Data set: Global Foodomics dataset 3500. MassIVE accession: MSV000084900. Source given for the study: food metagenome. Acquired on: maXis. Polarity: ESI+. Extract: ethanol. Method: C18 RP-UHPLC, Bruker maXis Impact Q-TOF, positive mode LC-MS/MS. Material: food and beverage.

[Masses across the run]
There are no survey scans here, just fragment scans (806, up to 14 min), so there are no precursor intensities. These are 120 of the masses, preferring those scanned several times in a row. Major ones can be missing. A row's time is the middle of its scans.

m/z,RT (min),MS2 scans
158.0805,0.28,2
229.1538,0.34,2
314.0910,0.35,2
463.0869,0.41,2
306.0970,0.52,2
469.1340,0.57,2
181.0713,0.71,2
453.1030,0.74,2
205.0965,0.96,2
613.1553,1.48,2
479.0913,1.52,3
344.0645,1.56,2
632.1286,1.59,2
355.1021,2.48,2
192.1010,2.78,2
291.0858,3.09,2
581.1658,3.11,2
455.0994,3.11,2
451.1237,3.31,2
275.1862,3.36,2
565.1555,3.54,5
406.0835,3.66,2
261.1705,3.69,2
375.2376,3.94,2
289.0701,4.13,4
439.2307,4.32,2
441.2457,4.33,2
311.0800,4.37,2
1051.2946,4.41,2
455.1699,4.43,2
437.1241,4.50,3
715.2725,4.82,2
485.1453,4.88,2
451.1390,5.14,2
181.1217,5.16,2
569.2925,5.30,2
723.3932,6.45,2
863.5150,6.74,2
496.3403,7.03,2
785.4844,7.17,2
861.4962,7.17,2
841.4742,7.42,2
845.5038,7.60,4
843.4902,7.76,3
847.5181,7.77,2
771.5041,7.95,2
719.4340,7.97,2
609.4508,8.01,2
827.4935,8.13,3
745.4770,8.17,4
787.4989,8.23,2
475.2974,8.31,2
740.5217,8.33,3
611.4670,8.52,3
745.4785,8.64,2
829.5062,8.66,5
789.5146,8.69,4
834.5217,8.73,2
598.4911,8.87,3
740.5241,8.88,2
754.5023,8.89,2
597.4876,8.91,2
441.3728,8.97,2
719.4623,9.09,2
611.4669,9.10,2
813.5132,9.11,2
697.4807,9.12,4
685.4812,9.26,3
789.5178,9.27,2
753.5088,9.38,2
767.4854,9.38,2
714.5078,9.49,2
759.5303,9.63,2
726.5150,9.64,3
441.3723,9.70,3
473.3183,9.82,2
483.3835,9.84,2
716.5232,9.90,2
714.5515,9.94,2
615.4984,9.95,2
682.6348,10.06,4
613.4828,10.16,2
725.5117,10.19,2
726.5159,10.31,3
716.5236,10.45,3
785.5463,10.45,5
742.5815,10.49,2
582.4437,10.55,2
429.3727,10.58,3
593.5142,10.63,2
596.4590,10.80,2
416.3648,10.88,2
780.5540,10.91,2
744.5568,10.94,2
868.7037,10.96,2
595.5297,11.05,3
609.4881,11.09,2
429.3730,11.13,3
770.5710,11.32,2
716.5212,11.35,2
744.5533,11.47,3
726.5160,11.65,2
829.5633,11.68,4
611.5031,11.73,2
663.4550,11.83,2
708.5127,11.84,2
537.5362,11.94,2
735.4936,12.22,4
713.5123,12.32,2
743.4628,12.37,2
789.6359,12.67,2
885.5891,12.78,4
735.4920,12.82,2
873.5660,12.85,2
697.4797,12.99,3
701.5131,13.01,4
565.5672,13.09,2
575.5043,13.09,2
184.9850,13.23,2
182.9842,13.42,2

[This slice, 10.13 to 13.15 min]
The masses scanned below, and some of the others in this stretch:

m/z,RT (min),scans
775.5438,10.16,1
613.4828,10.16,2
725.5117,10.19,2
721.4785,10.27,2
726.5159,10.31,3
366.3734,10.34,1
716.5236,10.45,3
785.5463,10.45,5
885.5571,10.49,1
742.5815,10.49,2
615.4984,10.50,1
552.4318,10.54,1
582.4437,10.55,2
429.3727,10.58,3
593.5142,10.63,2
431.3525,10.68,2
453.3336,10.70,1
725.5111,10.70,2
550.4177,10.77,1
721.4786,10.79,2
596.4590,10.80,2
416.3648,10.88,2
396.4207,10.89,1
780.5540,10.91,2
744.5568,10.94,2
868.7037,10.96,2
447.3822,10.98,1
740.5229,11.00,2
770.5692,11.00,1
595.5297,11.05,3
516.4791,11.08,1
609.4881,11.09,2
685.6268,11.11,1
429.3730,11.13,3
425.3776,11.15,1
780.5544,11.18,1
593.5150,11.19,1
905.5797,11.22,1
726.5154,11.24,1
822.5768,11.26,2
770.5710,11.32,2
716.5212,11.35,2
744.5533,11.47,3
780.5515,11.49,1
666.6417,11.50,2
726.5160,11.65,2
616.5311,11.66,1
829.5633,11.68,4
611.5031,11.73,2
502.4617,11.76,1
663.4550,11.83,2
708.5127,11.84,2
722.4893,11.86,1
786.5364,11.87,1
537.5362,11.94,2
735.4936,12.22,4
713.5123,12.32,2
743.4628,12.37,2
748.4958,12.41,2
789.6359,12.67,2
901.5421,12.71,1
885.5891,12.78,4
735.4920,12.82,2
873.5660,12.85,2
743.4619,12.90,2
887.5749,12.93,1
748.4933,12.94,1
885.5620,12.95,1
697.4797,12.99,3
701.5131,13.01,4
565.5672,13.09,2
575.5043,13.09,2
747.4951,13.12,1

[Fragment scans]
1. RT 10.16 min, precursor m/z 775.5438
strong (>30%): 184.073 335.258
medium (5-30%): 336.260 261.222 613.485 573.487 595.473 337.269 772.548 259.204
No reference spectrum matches. No formula scored well. Precursor loses C6H10O5 to 613.485.

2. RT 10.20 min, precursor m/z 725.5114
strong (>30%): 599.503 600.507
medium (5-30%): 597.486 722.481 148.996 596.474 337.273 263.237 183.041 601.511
Ion C41H74O8P+, likely [M+H]+ of C41H73O8P; structure open.
Peak assignments:
- m/z 599.503 C39H67O4+
- m/z 337.273 C21H37O3+
- m/z 263.237 C18H31O+
- m/z 183.041 C5H12O5P+

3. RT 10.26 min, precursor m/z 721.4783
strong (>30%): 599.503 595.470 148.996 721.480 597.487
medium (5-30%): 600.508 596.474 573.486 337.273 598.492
Ion C39H71NaO8P+, likely [M+Na]+ of C39H71O8P; structure open.
Peak assignments:
- m/z 721.480 C39H71NaO8P+ (precursor)
- m/z 599.503 C37H68NaO4+
- m/z 597.487 C37H66NaO4+
- m/z 148.996 C2H7NaO4P+

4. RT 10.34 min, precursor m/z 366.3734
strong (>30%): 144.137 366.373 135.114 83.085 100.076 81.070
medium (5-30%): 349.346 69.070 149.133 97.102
Ion C24H48NO+, likely [M+H]+ of C24H47NO; structure open.
Peak assignments:
- m/z 366.373 C24H48NO+ (precursor)
- m/z 349.346 C24H45O+
- m/z 149.133 C11H17+
- m/z 144.137 C8H18NO+
- m/z 100.076 C5H10NO+
- m/z 97.102 C7H13+
- m/z 83.085 C6H11+
- m/z 81.070 C6H9+
- m/z 69.070 C5H9+

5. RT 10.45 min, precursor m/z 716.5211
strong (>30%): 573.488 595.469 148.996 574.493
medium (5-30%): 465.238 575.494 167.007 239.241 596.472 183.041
Ion formula probably C39H75NO8P+.
Peak assignments:
- m/z 595.469 C32H68O7P+
- m/z 573.488 C37H65O4+
- m/z 183.041 C5H12O5P+

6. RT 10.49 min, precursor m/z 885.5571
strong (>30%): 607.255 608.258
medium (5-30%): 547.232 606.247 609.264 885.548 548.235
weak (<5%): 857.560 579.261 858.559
Ion C55H73N4O6+, likely [M+H]+ of C55H72N4O6; structure open.
Peak assignments:
- m/z 885.548 C55H73N4O6+ (precursor)
- m/z 607.255 C35H35N4O6+
- m/z 547.232 C33H31N4O4+

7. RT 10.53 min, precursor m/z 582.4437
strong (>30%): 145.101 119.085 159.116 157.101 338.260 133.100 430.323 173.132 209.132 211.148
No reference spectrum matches. No formula scored well. Low-mass fragments fit 173.132 C13H17+, 159.116 C12H15+, 157.101 C12H13+, 145.101 C11H13+, 119.085 C9H11+.

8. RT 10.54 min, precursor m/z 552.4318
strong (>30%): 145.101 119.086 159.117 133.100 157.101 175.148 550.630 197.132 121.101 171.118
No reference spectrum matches. No formula scored well. Low-mass fragments fit 159.117 C12H15+, 157.101 C12H13+, 145.101 C11H13+, 121.101 C9H13+, 119.086 C9H11+.

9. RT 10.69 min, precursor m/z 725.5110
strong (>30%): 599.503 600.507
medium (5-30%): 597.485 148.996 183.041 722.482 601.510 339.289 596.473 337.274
Ion C41H74O8P+, likely [M+H]+ of C41H73O8P; structure open.
Peak assignments:
- m/z 599.503 C39H67O4+
- m/z 339.289 C21H39O3+
- m/z 337.274 C21H37O3+
- m/z 183.041 C5H12O5P+

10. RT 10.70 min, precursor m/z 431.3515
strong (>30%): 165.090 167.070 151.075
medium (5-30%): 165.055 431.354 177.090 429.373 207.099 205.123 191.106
Ion formula probably C28H47O3+. A better scan would help confirm this.
Peak assignments:
- m/z 431.354 C28H47O3+ (precursor)
- m/z 207.099 C12H15O3+
- m/z 205.123 C13H17O2+
- m/z 191.106 C12H15O2+
- m/z 177.090 C11H13O2+
- m/z 167.070 C9H11O3+
- m/z 165.090 C10H13O2+
- m/z 165.055 C9H9O3+
- m/z 151.075 C9H11O2+

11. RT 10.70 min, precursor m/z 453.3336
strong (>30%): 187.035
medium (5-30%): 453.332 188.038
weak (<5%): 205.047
Ion formula probably C28H46NaO3+.
Ranked candidates for C28H46O3 [M+Na]+:
- Cc1c(O)cc2c(c1C=O)OC(C)(CCCC(C)CCCC(C)CCCC(C)C)CC2: 11%
- Cc1cc(O)c(C=O)c2c1OC(C)(CCCC(C)CCCC(C)CCCC(C)C)CC2: 10%
- CC(=O)c1c(O)ccc2c1OC(C)(CCCC(C)CCCC(C)CCCC(C)C)CC2: 6%
- CC(=O)c1cc2c(cc1O)OC(C)(CCCC(C)CCCC(C)CCCC(C)C)CC2: 4%
- other: 69%
Peak assignments:
- m/z 453.332 C28H46NaO3+ (precursor)
- m/z 187.035 C9H8NaO3+

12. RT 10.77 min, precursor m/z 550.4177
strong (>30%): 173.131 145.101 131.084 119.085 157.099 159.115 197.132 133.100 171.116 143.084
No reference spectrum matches. No formula scored well. Low-mass fragments fit 145.101 C11H13+.

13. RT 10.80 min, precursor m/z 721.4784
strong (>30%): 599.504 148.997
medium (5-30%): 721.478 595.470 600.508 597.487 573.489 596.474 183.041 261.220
Ion C39H71NaO8P+, likely [M+Na]+ of C39H71O8P; structure open. Class: Glycerophospholipids.
Peak assignments:
- m/z 721.478 C39H71NaO8P+ (precursor)
- m/z 599.504 C37H68NaO4+
- m/z 597.487 C37H66NaO4+
- m/z 573.489 C37H65O4+
- m/z 261.220 C18H29O+
- m/z 148.997 C2H7NaO4P+

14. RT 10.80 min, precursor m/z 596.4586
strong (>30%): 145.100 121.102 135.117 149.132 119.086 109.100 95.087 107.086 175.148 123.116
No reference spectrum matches. No formula scored well. Low-mass fragments fit 149.132 C11H17+, 135.117 C10H15+, 121.102 C9H13+, 119.086 C9H11+, 107.086 C8H11+.

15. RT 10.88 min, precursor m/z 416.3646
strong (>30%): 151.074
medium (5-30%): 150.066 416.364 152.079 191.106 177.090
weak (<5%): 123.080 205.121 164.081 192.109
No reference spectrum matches. Ranked ion formulas (unconfirmed): C26H46N3O+ 0.09.

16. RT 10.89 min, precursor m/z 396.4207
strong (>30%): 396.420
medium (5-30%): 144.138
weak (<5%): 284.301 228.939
The ion is C26H54NO+. A better scan would help confirm this.
Ranked candidates for C26H53NO [M+H]+:
- N-hexadecyldecanamide, CCCCCCCCCCCCCCCCNC(=O)CCCCCCCCC: 27%
- 16-methyl-N-octylheptadecanamide, CCCCCCCCNC(=O)CCCCCCCCCCCCCCC(C)C: 19%
- N-octyloctadecanamide, CCCCCCCCCCCCCCCCCC(=O)NCCCCCCCC: 14%
- other: 40%
Peak assignments:
- m/z 396.420 C26H54NO+ (precursor)
- m/z 144.138 C8H18NO+

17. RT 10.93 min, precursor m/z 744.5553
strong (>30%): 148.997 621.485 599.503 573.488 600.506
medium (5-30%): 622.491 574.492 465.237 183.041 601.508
Ion formula probably C41H78NO10+. This spectrum alone may not be enough to confirm it.

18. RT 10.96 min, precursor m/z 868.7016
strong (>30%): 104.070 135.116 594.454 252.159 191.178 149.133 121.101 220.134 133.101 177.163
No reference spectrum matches. No formula scored well. Low-mass fragments fit 149.133 C11H17+, 133.101 C10H13+, 121.101 C9H13+, 104.070 C4H10NO2+.

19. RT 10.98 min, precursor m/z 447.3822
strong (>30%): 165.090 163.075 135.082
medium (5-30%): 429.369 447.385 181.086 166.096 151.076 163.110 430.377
Ion C29H51O3+, likely [M+H]+ of C29H50O3; structure open.
Ranked candidates for C29H50O3 [M+H]+:
- Tocopherylquinone, CC1=C(C)C(=O)C(CCC(C)(O)CCCC(C)CCCC(C)CCCC(C)C)=C(C)C1=O: 50%
- CC1=C(C)C(=O)C2(CCC(C)CCCC(C)CCCC(C)CCCC(C)C)OC2(C)C1=O: 6%
- CC1=C(C)C2=C(CCC(C)(CCCC(C)CCCC(C)CCCC(C)C)O2)C(C)(O)C1=O: 6%
- Cc1c(O)c(C)c2c(c1CO)OC(C)(CCCC(C)CCCC(C)CCCC(C)C)CC2: 5%
- CC1=C(C)C(C)(O)C(=O)C2=C1OC(C)(CCCC(C)CCCC(C)CCCC(C)C)CC2: 4%
- other: 29%
Peak assignments:
- m/z 447.385 C29H51O3+ (precursor)
- m/z 429.369 C29H49O2+
- m/z 181.086 C10H13O3+
- m/z 165.090 C10H13O2+
- m/z 163.110 C11H15O+
- m/z 163.075 C10H11O2+
- m/z 151.076 C9H11O2+

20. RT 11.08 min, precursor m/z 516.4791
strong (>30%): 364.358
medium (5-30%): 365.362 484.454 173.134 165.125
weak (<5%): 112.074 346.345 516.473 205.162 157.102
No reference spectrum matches. Ranked ion formulas (unconfirmed): C34H62NO2+ 0.54. Top candidate: [M+H]+ of C34H61NO2. Assuming C34H62NO2+: peaks explained: 364.358 C24H46NO+, 346.345 C24H44N+. Precursor loses CH4O to 484.454.

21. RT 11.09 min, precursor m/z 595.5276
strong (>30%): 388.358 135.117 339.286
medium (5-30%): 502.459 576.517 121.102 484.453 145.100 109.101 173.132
Ion formula probably C37H71O5+.
Peak assignments:
- m/z 339.286 C21H39O3+
- m/z 173.132 C13H17+
- m/z 145.100 C11H13+
- m/z 135.117 C10H15+
- m/z 121.102 C9H13+
- m/z 109.101 C8H13+

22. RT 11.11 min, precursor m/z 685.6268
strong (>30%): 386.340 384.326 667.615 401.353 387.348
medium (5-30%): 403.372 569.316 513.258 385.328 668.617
Ion formula probably C44H81N2O3+.
Ranked candidates for C44H80N2O3 [M+H]+:
- CCCCCCCCCCCCCCCCCC(=O)NCc1cccc(CNC(=O)CCCCCCCCCCC(O)CCCCCC)c1: 26%
- other: 74%
Peak assignments:
- m/z 667.615 C44H79N2O2+
- m/z 401.353 C26H45N2O+
- m/z 386.340 C26H44NO+
- m/z 384.326 C26H42NO+

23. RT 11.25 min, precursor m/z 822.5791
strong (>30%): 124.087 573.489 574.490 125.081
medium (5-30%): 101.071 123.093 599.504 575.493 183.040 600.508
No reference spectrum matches. No formula scored well. Low-mass fragments fit 123.093 C7H11N2+, 101.071 C4H9N2O+.

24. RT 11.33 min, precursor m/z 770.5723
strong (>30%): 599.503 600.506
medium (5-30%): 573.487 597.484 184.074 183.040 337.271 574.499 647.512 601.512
Ion formula probably C43H81NO8P+.
Peak assignments:
- m/z 647.512 C40H72O4P+
- m/z 599.503 C39H67O4+
- m/z 597.484 C32H70O7P+
- m/z 573.487 C37H65O4+
- m/z 337.271 C21H37O3+
- m/z 183.040 C5H12O5P+

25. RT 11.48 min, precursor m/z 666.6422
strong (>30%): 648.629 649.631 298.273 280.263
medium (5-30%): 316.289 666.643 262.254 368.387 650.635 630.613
A weak lead: Cer 42:1;O3, C42H83NO4, [M+H]+.
Peak assignments:
- m/z 666.643 C42H84NO4+ (precursor)
- m/z 648.629 C42H82NO3+
- m/z 630.613 C42H80NO2+
- m/z 368.387 C24H50NO+
- m/z 298.273 C18H36NO2+
- m/z 280.263 C18H34NO+
- m/z 262.254 C18H32N+

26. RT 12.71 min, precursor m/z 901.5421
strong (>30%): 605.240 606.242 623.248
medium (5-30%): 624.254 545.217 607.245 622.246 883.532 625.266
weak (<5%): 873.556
[M+H]+ of C55H72N4O7; a weak lead is C=Cc1c(C)c2cc3nc(c4c5[nH]c(cc6nc(cc1[nH]2)C(C=O)=C6CC)c(C)c5C(=O)C4(O)C(=O)OC)C(CCC(=O)OCC=C(C)CCCC(C)CCCC(C)CCCC(C)C)C3C or something close to it. Class: Tetrapyrroles and derivatives.
Peak assignments:
- m/z 883.532 C55H71N4O6+
- m/z 625.266 C35H37N4O7+
- m/z 623.248 C35H35N4O7+
- m/z 605.240 C35H33N4O6+
- m/z 545.217 C33H29N4O4+

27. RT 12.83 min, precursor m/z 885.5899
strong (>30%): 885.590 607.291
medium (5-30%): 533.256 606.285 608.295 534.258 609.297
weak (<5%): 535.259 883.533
Ion C56H77N4O5+, likely [M+H]+ of C56H76N4O5; structure open.
Ranked candidates for C56H76N4O5 [M+H]+:
- C=CC1=C(C)C2=NC1=CC1=NC(=CC3=C(C)C4=C(O)C(CC(=O)OC)C(=C5NC(=C2)C(C)C5CCC(=O)OCC=C(C)CCCC(C)CCCC(C)CCCC(C)C)C4=N3)C(CC)=C1C: 50%
- other: 50%
Peak assignments:
- m/z 885.590 C56H77N4O5+ (precursor)
- m/z 607.291 C36H39N4O5+
- m/z 533.256 C33H33N4O3+

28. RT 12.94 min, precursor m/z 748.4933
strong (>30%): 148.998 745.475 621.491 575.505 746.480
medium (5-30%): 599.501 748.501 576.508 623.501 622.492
[M+Na]+ of C41H73O8P; a weak lead is CCCCCC=CCC=CCCCCCCCC(=O)OCC(COP(=O)(O)OCC)OC(=O)CCCCCCCC=CCC=CCCCCC or something close to it. What was isolated is the M+1 isotope of that ion.

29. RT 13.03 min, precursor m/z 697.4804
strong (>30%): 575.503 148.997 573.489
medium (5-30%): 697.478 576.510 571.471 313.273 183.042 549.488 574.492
Ion formula probably C37H71NaO8P+. A better scan would help confirm this.
Ranked candidates for C37H71O8P [M+Na]+:
- CCCCCCC=CCCCCCCCC(=O)OC(COC(=O)CCCCCCCCCCCCCCC)COP(=O)(O)OCC: 25%
- CCCCCCCCC=CCCCCCCCC(=O)OC(COC(=O)CCCCCCCCCCCCC)COP(=O)(O)OCC: 3%
- other: 72%
Peak assignments:
- m/z 697.478 C37H71NaO8P+ (precursor)
- m/z 575.503 C35H68NaO4+
- m/z 571.471 C35H64NaO4+
- m/z 549.488 C35H65O4+
- m/z 313.273 C19H37O3+
- m/z 148.997 C2H7NaO4P+

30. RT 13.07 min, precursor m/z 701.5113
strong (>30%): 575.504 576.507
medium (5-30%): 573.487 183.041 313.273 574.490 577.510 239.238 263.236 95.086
Ion C39H74O8P+, likely [M+H]+ of C39H73O8P; structure open.
Peak assignments:
- m/z 575.504 C37H67O4+
- m/z 573.487 C37H65O4+
- m/z 313.273 C19H37O3+
- m/z 263.236 C18H31O+
- m/z 239.238 C16H31O+
- m/z 183.041 C5H12O5P+
- m/z 95.086 C7H11+

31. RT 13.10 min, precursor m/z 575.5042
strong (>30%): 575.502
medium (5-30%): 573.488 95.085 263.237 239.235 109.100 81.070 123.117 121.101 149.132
Ion formula probably C37H67O4+.
Peak assignments:
- m/z 575.502 C37H67O4+ (precursor)
- m/z 263.237 C18H31O+
- m/z 239.235 C16H31O+
- m/z 149.132 C11H17+
- m/z 123.117 C9H15+
- m/z 121.101 C9H13+
- m/z 109.100 C8H13+
- m/z 95.085 C7H11+
- m/z 81.070 C6H9+

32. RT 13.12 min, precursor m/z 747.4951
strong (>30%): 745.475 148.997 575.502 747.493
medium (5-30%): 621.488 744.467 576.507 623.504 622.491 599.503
The ion is C41H73NaO8P+.
Peak assignments:
- m/z 747.493 C41H73NaO8P+ (precursor)
- m/z 623.504 C39H68NaO4+
- m/z 148.997 C2H7NaO4P+

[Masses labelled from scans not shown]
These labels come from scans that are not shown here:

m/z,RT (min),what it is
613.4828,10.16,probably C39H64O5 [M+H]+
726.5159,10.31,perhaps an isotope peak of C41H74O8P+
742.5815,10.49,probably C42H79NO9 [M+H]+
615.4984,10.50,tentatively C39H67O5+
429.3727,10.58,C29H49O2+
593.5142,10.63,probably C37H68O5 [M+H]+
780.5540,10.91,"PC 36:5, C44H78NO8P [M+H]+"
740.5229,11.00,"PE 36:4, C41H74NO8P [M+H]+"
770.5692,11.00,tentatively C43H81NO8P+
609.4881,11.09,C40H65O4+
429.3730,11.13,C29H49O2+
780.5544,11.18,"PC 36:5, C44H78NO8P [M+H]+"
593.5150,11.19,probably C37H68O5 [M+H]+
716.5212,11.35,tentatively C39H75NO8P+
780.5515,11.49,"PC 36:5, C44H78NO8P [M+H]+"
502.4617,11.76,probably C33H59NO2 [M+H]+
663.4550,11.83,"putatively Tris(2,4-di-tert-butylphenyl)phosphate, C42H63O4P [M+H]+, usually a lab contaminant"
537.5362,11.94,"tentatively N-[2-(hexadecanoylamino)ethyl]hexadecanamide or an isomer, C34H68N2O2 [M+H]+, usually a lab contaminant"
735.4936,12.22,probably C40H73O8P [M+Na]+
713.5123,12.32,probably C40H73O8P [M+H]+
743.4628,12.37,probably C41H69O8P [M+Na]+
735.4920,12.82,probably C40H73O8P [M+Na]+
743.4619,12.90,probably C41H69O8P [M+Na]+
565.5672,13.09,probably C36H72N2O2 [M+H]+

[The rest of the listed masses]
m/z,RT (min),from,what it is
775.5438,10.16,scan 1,no label
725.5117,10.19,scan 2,probably C41H73O8P [M+H]+
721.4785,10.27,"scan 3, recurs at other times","probably C39H71O8P [M+Na]+ (perhaps background, or a peak's tail)"
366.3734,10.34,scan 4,probably C24H47NO [M+H]+
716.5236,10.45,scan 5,tentatively C39H75NO8P+
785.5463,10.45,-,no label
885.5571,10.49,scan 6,probably C55H72N4O6 [M+H]+
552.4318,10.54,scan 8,no label
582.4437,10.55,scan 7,no label
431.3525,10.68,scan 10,tentatively C28H47O3+
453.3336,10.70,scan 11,tentatively C28H46NaO3+
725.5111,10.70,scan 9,probably C41H73O8P [M+H]+
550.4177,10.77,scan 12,no label
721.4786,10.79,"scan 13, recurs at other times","probably C39H71O8P [M+Na]+ (perhaps background, or a peak's tail)"
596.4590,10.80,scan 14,no label
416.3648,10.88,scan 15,no label
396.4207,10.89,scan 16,probably C26H54NO+
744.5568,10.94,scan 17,tentatively C41H78NO10+
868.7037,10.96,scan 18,no label
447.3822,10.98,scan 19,probably C29H50O3 [M+H]+
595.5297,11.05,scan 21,tentatively C37H71O5+
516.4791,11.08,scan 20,no label
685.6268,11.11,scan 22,tentatively C44H81N2O3+
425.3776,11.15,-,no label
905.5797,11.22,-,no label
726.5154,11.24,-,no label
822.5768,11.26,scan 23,no label
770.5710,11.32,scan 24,tentatively C43H81NO8P+
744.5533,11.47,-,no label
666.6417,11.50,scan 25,"tentatively Cer 42:1;O3, C42H83NO4 [M+H]+"
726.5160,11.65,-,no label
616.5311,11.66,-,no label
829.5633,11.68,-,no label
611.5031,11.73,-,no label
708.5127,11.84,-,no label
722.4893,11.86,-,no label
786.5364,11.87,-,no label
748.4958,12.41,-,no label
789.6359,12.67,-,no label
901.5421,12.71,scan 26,"tentatively C=Cc1c(C)c2cc3nc(c4c5[nH]c(cc6nc(cc1[nH]2)C(C=O)=C6CC)c(C)c5C(=O)C4(O)C(=O)OC)C(CCC(=O)OCC=C(C)CCCC(C)CCCC(C)CCCC(C)C)C3C or an isomer, C55H72N4O7 [M+H]+"
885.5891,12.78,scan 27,probably C56H76N4O5 [M+H]+
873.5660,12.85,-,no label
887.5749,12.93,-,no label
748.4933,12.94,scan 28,perhaps an isotope peak of C41H73NaO8P+
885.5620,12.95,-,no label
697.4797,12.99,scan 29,tentatively C37H71NaO8P+
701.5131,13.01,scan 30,probably C39H73O8P [M+H]+
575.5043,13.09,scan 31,tentatively C37H67O4+
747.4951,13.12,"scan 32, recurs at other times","C41H73NaO8P+ (perhaps background, or a peak's tail)"